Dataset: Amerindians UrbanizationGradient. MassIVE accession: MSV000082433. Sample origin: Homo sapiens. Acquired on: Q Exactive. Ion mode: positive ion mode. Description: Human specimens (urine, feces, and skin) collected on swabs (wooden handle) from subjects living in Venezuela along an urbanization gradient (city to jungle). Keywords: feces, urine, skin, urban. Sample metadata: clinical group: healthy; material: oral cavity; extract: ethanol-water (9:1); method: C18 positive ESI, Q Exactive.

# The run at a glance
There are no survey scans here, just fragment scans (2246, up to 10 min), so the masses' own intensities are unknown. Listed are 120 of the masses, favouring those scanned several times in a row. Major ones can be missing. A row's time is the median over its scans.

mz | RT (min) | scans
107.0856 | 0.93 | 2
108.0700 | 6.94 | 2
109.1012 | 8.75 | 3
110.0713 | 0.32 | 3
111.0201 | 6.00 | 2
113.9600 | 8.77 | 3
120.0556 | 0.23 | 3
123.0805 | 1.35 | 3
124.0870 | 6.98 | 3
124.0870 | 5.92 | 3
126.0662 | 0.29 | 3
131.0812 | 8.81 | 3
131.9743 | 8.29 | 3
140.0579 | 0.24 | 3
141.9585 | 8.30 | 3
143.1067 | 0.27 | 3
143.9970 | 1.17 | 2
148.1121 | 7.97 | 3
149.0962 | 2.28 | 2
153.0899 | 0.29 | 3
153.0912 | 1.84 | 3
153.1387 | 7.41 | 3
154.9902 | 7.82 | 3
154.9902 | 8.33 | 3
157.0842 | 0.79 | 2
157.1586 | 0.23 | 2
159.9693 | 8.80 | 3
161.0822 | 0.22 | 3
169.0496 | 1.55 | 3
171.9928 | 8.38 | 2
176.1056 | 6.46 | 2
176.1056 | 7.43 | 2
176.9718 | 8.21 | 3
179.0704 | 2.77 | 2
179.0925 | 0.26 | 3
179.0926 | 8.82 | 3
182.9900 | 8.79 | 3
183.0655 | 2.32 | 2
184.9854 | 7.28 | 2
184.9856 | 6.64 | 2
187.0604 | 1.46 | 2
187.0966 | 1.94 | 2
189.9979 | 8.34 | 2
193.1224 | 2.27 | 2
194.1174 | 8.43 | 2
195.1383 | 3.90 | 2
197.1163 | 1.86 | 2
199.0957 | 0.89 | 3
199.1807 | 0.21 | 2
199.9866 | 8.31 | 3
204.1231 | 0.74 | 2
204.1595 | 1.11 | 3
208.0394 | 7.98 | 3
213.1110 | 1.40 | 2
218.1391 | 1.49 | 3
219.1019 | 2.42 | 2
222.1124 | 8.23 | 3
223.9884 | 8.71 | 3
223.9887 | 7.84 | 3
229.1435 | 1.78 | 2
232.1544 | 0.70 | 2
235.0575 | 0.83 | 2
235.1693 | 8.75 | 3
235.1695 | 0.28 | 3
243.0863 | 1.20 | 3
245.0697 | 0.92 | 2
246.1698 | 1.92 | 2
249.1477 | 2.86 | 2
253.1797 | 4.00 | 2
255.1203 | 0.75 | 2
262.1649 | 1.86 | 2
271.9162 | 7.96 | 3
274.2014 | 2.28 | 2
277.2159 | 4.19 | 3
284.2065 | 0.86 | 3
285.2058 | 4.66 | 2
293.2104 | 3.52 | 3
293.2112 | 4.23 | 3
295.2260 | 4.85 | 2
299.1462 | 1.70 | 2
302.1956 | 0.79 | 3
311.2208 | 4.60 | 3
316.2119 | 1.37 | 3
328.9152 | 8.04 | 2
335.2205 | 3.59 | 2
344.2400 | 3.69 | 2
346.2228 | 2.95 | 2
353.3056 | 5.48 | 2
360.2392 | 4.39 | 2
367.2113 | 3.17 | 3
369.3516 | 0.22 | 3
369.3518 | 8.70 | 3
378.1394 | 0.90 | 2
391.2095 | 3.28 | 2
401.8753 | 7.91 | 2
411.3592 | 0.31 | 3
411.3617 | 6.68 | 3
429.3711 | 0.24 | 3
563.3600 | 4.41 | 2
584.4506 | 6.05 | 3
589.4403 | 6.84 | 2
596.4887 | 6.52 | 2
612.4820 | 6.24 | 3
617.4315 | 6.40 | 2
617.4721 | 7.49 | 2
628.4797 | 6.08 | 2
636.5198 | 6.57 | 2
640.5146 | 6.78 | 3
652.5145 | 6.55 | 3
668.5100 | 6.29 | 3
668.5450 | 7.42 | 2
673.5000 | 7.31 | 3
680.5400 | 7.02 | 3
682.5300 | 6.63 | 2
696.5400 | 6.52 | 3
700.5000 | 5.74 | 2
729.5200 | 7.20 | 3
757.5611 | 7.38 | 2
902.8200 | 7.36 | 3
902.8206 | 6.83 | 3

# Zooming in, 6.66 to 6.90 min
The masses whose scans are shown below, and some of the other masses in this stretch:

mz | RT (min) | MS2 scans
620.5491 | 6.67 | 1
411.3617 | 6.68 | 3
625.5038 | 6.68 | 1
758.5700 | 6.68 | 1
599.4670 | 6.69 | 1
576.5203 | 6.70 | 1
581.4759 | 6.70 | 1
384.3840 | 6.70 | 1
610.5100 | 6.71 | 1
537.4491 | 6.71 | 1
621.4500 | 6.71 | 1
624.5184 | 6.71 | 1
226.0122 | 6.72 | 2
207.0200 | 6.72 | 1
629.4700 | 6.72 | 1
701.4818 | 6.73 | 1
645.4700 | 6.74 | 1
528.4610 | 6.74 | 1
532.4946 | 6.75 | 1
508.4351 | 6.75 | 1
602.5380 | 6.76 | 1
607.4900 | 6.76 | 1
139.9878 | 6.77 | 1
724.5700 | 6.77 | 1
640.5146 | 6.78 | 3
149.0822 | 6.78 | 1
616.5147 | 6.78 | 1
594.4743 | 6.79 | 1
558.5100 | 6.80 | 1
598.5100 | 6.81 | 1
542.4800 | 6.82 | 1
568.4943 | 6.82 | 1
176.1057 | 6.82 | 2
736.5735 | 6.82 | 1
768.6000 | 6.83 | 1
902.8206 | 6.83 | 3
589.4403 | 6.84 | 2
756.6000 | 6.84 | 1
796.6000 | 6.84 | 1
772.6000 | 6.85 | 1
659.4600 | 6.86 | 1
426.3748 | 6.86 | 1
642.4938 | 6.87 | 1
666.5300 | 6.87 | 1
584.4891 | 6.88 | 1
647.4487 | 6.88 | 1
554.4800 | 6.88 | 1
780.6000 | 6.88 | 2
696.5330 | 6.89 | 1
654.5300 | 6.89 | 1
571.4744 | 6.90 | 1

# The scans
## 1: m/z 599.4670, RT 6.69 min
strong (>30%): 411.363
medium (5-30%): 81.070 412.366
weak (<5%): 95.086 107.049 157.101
Ion C38H63O5+, likely [M+H]+ of C38H62O5; structure open. Likely class: Steroids and steroid derivatives.
Candidates for C38H62O5 [M+H]+, with the chance of each:
  CCC(CCC(C)C1CCC2C3C(=O)C=C4CC(OC(=O)CCCCCCCC(=O)O)CCC4(C)C3CCC12C)C(C)C (in silico): 0.13
  CCCCCCCCCCCCC=CC12C(=O)OC3(C)OC4(C)OC(=O)C(=CC1CCCCCCCCCCCC)C4C32: 0.06
  not listed: 0.81
Annotated peaks:
  81.070 C6H9+
  411.363 C29H47O+ (loss of C9H16O4)

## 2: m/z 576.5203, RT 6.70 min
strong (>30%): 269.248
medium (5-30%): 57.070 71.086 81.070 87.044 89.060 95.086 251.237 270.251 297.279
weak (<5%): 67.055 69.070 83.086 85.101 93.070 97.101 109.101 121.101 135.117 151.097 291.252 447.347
Tentative formulas, best first: C33H70NO6+ 0.80. The first would be C33H66O6 as [M+NH4]+. Under C33H70NO6+: assigned product ions: 297.279 C19H37O2+, 269.248 C17H33O2+, 251.237 C17H31O+, 95.086 C7H11+, 87.044 C4H7O2+, 85.101 C6H13+, 81.070 C6H9+, 71.086 C5H11+, 57.070 C4H9+. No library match.

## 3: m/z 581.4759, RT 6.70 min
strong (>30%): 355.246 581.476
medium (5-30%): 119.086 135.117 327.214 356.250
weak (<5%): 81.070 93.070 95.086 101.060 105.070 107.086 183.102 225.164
Fragments with one fitting formula: 135.117 C10H15+, 119.086 C9H11+. Tentative formulas, best first: C33H66NaO6+ 0.12. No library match.

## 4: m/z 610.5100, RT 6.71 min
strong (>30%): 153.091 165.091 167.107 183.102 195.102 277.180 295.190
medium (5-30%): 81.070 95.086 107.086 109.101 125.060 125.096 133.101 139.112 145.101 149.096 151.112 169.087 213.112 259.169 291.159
Fragments with one fitting formula: 169.087 C9H13O3+, 151.112 C10H15O+, 149.096 C10H13O+, 145.101 C11H13+, 109.101 C8H13+, 107.086 C8H11+, 95.086 C7H11+, 81.070 C6H9+. No confident formula. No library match.

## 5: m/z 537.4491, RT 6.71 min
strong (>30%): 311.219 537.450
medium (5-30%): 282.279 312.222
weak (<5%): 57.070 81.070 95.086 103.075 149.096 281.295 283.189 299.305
Best ion formula, uncertain: C33H61O5+. This ion alone may not settle the call.

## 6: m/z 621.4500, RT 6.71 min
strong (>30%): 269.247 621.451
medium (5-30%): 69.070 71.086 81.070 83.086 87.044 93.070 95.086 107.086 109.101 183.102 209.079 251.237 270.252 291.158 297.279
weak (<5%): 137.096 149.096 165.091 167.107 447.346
Comes out with scan 1, and together they fit one molecule, C38H62O5, as [M+H]+ there and [M+Na]+ here. So this ion is probably C38H62NaO5+.
Annotated peaks:
  69.070 C5H9+
  71.086 C5H11+
  81.070 C6H9+
  83.086 C6H11+
  87.044 C4H7O2+
  93.070 C7H9+
  95.086 C7H11+
  107.086 C8H11+
  109.101 C8H13+
  137.096 C9H13O+
  149.096 C10H13O+
  165.091 C10H13O2+
  167.107 C10H15O2+
  183.102 C10H15O3+
  209.079 C9H14NaO4+
  251.237 C17H31O+
  269.247 C17H33O2+
  297.279 C19H37O2+
  621.451 C38H62NaO5+ precursor

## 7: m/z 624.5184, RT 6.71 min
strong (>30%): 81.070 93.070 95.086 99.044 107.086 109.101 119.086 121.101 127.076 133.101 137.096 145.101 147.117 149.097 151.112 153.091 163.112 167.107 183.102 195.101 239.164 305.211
Best ion formula, uncertain: C37H70NO6+.
Annotated peaks:
  81.070 C6H9+
  93.070 C7H9+
  95.086 C7H11+
  99.044 C5H7O2+
  107.086 C8H11+
  109.101 C8H13+
  119.086 C9H11+
  127.076 C7H11O2+
  137.096 C9H13O+
  145.101 C11H13+
  147.117 C11H15+
  149.097 C10H13O+
  151.112 C10H15O+
  153.091 C9H13O2+
  163.112 C11H15O+
  167.107 C10H15O2+
  183.102 C10H15O3+
  195.101 C11H15O3+
  239.164 C14H23O3+
  305.211 C19H29O3+

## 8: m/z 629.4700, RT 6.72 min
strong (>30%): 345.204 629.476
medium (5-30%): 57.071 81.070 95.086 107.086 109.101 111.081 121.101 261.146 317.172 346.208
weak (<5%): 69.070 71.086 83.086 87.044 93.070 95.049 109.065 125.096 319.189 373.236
Fragments with one fitting formula: 111.081 C7H11O+, 109.101 C8H13+, 107.086 C8H11+, 95.086 C7H11+, 81.070 C6H9+, 57.071 C4H9+. No confident formula. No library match.

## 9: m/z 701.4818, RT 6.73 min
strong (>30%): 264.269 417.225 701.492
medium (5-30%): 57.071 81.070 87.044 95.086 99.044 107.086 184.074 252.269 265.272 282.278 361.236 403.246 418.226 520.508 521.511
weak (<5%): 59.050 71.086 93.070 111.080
Fragments with one fitting formula: 107.086 C8H11+, 95.086 C7H11+, 87.044 C4H7O2+, 81.070 C6H9+, 57.071 C4H9+. No confident formula. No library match.

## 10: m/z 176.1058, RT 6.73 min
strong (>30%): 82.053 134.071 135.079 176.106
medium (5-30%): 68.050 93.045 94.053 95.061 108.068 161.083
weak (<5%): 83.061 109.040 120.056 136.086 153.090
Fragments with one fitting formula: 68.050 C4H6N+. No confident formula. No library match.

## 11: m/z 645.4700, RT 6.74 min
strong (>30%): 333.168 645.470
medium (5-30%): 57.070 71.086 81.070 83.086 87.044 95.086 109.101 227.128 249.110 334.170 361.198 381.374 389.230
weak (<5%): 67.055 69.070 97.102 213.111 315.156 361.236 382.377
Ion C37H66NaO7+, likely [M+Na]+ of C37H66O7; structure open. A better scan would help confirm this.
Annotated peaks:
  57.070 C4H9+
  67.055 C5H7+
  71.086 C5H11+
  81.070 C6H9+
  83.086 C6H11+
  87.044 C4H7O2+
  95.086 C7H11+
  97.102 C7H13+
  109.101 C8H13+
  227.128 C12H19O4+
  249.110 C12H18NaO4+
  315.156 C17H24NaO4+
  333.168 C17H26NaO5+
  361.198 C19H30NaO5+
  381.374 C25H49O2+
  389.230 C21H34NaO5+
  645.470 C37H66NaO7+ precursor

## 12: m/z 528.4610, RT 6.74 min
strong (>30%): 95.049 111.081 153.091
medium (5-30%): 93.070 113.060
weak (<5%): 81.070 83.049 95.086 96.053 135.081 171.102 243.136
Tentative formulas, best first: C31H62NO5+ 0.88. Under C31H62NO5+: assigned product ions: 153.091 C9H13O2+, 113.060 C6H9O2+, 111.081 C7H11O+, 95.049 C6H7O+, 93.070 C7H9+. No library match.

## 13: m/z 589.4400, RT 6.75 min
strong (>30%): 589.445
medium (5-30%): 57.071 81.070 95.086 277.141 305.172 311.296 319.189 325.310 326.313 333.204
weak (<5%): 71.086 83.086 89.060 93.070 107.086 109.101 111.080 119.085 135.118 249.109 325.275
Fragments with one fitting formula: 135.118 C10H15+, 119.085 C9H11+, 109.101 C8H13+, 107.086 C8H11+, 95.086 C7H11+, 93.070 C7H9+, 89.060 C4H9O2+, 83.086 C6H11+, 81.070 C6H9+, 71.086 C5H11+, 57.071 C4H9+. No confident formula. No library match.

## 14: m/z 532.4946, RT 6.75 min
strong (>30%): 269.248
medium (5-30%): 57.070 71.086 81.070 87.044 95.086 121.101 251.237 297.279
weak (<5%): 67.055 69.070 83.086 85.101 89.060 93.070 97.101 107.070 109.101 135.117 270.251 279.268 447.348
Best ion formula, uncertain: C31H66NO5+. This ion alone may not settle the call.
Annotated peaks:
  57.070 C4H9+
  71.086 C5H11+
  81.070 C6H9+
  85.101 C6H13+
  87.044 C4H7O2+
  95.086 C7H11+
  107.070 C4H11O3+
  251.237 C17H31O+
  269.248 C17H33O2+

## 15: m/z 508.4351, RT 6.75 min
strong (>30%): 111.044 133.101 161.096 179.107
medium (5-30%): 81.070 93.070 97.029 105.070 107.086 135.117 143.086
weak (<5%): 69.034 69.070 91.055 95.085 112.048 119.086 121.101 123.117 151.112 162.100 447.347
Ion C31H58NO4+, likely [M+NH4]+ of C31H54O4; structure open.
Annotated peaks:
  69.034 C4H5O+
  81.070 C6H9+
  93.070 C7H9+
  97.029 C5H5O2+
  105.070 C8H9+
  107.086 C8H11+
  111.044 C6H7O2+
  135.117 C10H15+
  143.086 C11H11+
  151.112 C10H15O+
  161.096 C11H13O+
  179.107 C11H15O2+

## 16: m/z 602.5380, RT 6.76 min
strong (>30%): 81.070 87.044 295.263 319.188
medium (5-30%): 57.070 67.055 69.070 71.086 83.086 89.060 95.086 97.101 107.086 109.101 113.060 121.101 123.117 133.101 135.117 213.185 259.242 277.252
Fragments with one fitting formula: 135.117 C10H15+, 123.117 C9H15+, 113.060 C6H9O2+, 109.101 C8H13+, 107.086 C8H11+, 97.101 C7H13+, 95.086 C7H11+, 89.060 C4H9O2+, 87.044 C4H7O2+, 83.086 C6H11+, 81.070 C6H9+, 71.086 C5H11+, 69.070 C5H9+, 67.055 C5H7+, 57.070 C4H9+. No confident formula. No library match.

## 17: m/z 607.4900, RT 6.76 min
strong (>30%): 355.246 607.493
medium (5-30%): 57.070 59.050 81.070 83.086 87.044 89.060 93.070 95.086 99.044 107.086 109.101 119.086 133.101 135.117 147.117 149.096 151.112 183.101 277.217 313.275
Best ion formula, uncertain: C37H67O6+. A better scan would help confirm this.
Annotated peaks:
  57.070 C4H9+
  59.050 C3H7O+
  81.070 C6H9+
  83.086 C6H11+
  87.044 C4H7O2+
  93.070 C7H9+
  95.086 C7H11+
  99.044 C5H7O2+
  107.086 C8H11+
  109.101 C8H13+
  119.086 C9H11+
  135.117 C10H15+
  147.117 C11H15+
  149.096 C10H13O+
  151.112 C10H15O+
  183.101 C10H15O3+
  277.217 C18H29O2+
  313.275 C19H37O3+
  607.493 C37H67O6+ precursor

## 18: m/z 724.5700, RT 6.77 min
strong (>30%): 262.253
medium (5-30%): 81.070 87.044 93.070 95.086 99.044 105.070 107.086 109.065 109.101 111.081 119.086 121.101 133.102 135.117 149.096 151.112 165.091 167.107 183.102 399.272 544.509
Tentatively the lipid HexCer 36:3;O2 (C42H77NO8, [M+H]+). A better scan would help confirm this.
Annotated peaks:
  81.070 C6H9+
  87.044 C4H7O2+
  93.070 C7H9+
  95.086 C7H11+
  99.044 C5H7O2+
  105.070 C8H9+
  107.086 C8H11+
  109.065 C7H9O+
  109.101 C8H13+
  111.081 C7H11O+
  119.086 C9H11+
  135.117 C10H15+
  149.096 C10H13O+
  151.112 C10H15O+
  165.091 C10H13O2+
  167.107 C10H15O2+
  183.102 C10H15O3+
  262.253 C18H32N+
  544.509 C36H66NO2+ (loss of C6H12O6)

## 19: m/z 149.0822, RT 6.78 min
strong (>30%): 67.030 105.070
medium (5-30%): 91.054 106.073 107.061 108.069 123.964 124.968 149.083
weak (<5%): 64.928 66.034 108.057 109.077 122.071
The ion is C7H9N4+.

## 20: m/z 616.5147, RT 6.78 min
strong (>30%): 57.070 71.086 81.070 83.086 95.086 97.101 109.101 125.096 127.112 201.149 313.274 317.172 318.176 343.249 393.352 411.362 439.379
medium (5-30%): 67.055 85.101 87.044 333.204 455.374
Fragments with one fitting formula: 127.112 C8H15O+, 109.101 C8H13+, 97.101 C7H13+, 95.086 C7H11+, 87.044 C4H7O2+, 85.101 C6H13+, 83.086 C6H11+, 81.070 C6H9+, 71.086 C5H11+, 67.055 C5H7+, 57.070 C4H9+. No confident formula. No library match.

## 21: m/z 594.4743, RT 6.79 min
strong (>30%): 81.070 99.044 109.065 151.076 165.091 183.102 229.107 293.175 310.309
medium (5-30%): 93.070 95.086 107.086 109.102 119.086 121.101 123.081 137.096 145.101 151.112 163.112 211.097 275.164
Tentative formulas, best first: C35H64NO6+ 0.63. The first would be C35H60O6 as [M+NH4]+. Under C35H64NO6+: fragment formulas: 293.175 C17H25O4+, 275.164 C17H23O3+, 229.107 C11H17O5+, 211.097 C11H15O4+, 183.102 C10H15O3+, 165.091 C10H13O2+, 163.112 C11H15O+, 151.112 C10H15O+, 151.076 C9H11O2+, 145.101 C11H13+, 137.096 C9H13O+, 119.086 C9H11+, 109.102 C8H13+, 109.065 C7H9O+, 107.086 C8H11+, 99.044 C5H7O2+, 95.086 C7H11+, 93.070 C7H9+, 81.070 C6H9+. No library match.

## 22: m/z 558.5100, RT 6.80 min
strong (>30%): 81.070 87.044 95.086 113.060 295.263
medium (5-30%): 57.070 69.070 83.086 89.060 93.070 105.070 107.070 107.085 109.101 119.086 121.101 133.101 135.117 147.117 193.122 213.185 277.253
Best ion formula, uncertain: C33H68NO5+.
Annotated peaks:
  57.070 C4H9+
  69.070 C5H9+
  81.070 C6H9+
  83.086 C6H11+
  87.044 C4H7O2+
  93.070 C7H9+
  95.086 C7H11+
  105.070 C8H9+
  107.070 C4H11O3+
  107.085 C8H11+
  109.101 C8H13+
  113.060 C6H9O2+
  119.086 C9H11+
  135.117 C10H15+
  147.117 C11H15+
  193.122 C12H17O2+
  213.185 C13H25O2+
  277.253 C19H33O+
  295.263 C19H35O2+

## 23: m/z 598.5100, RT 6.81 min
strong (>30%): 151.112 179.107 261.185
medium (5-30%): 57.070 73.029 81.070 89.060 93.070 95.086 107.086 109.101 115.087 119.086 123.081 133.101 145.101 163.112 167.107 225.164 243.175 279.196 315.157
Fragments with one fitting formula: 163.112 C11H15O+, 151.112 C10H15O+, 145.101 C11H13+, 119.086 C9H11+, 115.087 C5H11N2O+, 109.101 C8H13+, 107.086 C8H11+, 95.086 C7H11+, 93.070 C7H9+, 89.060 C4H9O2+, 81.070 C6H9+, 73.029 C3H5O2+, 57.070 C4H9+. No confident formula. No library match.

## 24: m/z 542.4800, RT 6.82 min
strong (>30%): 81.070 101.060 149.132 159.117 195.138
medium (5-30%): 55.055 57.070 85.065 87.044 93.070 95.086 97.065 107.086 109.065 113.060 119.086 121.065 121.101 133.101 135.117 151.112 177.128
Tentative formulas, best first: C32H64NO5+ 0.59. The first would be C32H60O5 as [M+NH4]+. Under C32H64NO5+: assigned product ions: 195.138 C12H19O2+, 177.128 C12H17O+, 159.117 C12H15+, 151.112 C10H15O+, 149.132 C11H17+, 135.117 C10H15+, 121.065 C8H9O+, 119.086 C9H11+, 113.060 C6H9O2+, 109.065 C7H9O+, 107.086 C8H11+, 101.060 C5H9O2+, 97.065 C6H9O+, 95.086 C7H11+, 93.070 C7H9+, 87.044 C4H7O2+, 85.065 C5H9O+, 81.070 C6H9+, 57.070 C4H9+, 55.055 C4H7+. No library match.

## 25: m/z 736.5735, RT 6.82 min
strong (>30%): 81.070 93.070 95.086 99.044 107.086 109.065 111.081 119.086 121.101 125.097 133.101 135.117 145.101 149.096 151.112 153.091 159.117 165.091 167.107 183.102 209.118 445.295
Tentative formulas, best first: C43H78NO8+ 0.82. The first would be C43H77NO8 as [M+H]+. Under C43H78NO8+: assigned ions: 209.118 C12H17O3+, 183.102 C10H15O3+, 167.107 C10H15O2+, 165.091 C10H13O2+, 159.117 C12H15+, 153.091 C9H13O2+, 151.112 C10H15O+, 149.096 C10H13O+, 145.101 C11H13+, 135.117 C10H15+, 119.086 C9H11+, 111.081 C7H11O+, 109.065 C7H9O+, 107.086 C8H11+, 99.044 C5H7O2+, 95.086 C7H11+, 93.070 C7H9+, 81.070 C6H9+. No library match.

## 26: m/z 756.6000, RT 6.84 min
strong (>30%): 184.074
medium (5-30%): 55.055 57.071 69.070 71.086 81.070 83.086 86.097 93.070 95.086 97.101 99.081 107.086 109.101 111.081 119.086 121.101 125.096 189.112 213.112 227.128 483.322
Fragments with one fitting formula: 119.086 C9H11+, 109.101 C8H13+, 107.086 C8H11+, 99.081 C6H11O+, 97.101 C7H13+, 95.086 C7H11+, 93.070 C7H9+, 86.097 C5H12N+, 83.086 C6H11+, 81.070 C6H9+, 71.086 C5H11+, 69.070 C5H9+, 57.071 C4H9+, 55.055 C4H7+. No confident formula. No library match.

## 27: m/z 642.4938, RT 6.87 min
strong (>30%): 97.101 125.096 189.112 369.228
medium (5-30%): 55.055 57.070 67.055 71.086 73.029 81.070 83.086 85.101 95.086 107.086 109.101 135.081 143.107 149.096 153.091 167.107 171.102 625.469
Best ion formula, uncertain: C36H68NO8+. This ion alone may not settle the call.
Annotated peaks:
  55.055 C4H7+
  57.070 C4H9+
  67.055 C5H7+
  71.086 C5H11+
  73.029 C3H5O2+
  81.070 C6H9+
  83.086 C6H11+
  85.101 C6H13+
  95.086 C7H11+
  97.101 C7H13+
  107.086 C8H11+
  109.101 C8H13+
  143.107 C8H15O2+
  149.096 C10H13O+
  153.091 C9H13O2+
  167.107 C10H15O2+
  171.102 C9H15O3+
  189.112 C9H17O4+
  369.228 C20H33O6+
  625.469 C36H65O8+ (loss of NH3)

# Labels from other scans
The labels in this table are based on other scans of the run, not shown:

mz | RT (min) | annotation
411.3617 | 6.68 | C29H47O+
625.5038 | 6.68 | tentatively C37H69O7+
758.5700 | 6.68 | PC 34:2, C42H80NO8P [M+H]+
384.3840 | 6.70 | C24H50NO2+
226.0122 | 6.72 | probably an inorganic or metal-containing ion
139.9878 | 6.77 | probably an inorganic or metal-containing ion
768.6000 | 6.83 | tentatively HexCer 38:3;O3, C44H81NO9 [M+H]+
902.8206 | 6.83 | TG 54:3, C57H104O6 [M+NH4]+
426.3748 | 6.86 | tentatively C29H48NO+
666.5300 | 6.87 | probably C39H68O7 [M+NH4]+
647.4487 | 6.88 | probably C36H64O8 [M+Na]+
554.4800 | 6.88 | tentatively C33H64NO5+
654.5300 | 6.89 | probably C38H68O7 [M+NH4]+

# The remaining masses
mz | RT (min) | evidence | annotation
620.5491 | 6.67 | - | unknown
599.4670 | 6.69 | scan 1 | probably C38H62O5 [M+H]+
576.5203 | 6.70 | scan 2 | unknown
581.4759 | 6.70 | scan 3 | unknown
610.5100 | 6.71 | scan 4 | unknown
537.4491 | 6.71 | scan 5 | tentatively C33H61O5+
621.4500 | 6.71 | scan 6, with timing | probably [M+Na]+ of the molecule that gives 599.4670 (C38H62O5)
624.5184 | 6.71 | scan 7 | tentatively C37H70NO6+
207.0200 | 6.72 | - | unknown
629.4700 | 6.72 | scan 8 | unknown
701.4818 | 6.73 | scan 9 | unknown
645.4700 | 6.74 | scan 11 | probably C37H66O7 [M+Na]+
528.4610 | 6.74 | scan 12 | unknown
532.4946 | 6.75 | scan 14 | tentatively C31H66NO5+
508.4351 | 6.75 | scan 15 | probably C31H54O4 [M+NH4]+
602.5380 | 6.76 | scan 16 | unknown
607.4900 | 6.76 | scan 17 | tentatively C37H67O6+
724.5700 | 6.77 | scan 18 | tentatively HexCer 36:3;O2, C42H77NO8 [M+H]+
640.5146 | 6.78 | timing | probably [M+NH4]+ of the molecule that gives 645.4700 (C37H66O7)
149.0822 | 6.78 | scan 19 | probably C7H9N4+
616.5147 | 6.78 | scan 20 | unknown
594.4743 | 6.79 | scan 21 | unknown
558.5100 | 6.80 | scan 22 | tentatively C33H68NO5+
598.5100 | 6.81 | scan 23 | unknown
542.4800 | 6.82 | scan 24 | unknown
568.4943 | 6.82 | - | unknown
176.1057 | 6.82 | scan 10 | unknown
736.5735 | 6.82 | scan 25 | unknown
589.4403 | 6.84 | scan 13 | unknown
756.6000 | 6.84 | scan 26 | unknown
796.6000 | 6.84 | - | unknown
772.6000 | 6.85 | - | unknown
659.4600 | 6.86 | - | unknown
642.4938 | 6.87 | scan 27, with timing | probably [M+NH4]+ of the molecule that gives 647.4487 (C36H64O8)
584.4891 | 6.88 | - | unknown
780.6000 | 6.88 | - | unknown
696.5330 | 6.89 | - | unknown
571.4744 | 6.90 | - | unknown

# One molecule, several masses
- At 6.69 min, 2 masses probably come from one molecule, C38H62O5: 599.4670 [M+H]+ and 621.4500 [M+Na]+.
- At 6.74 min, 2 masses probably come from one molecule, C37H66O7: 645.4700 [M+Na]+ and 640.5146 [M+NH4]+.
- At 6.88 min, 2 masses probably come from one molecule, C36H64O8: 647.4487 [M+Na]+ and 642.4938 [M+NH4]+.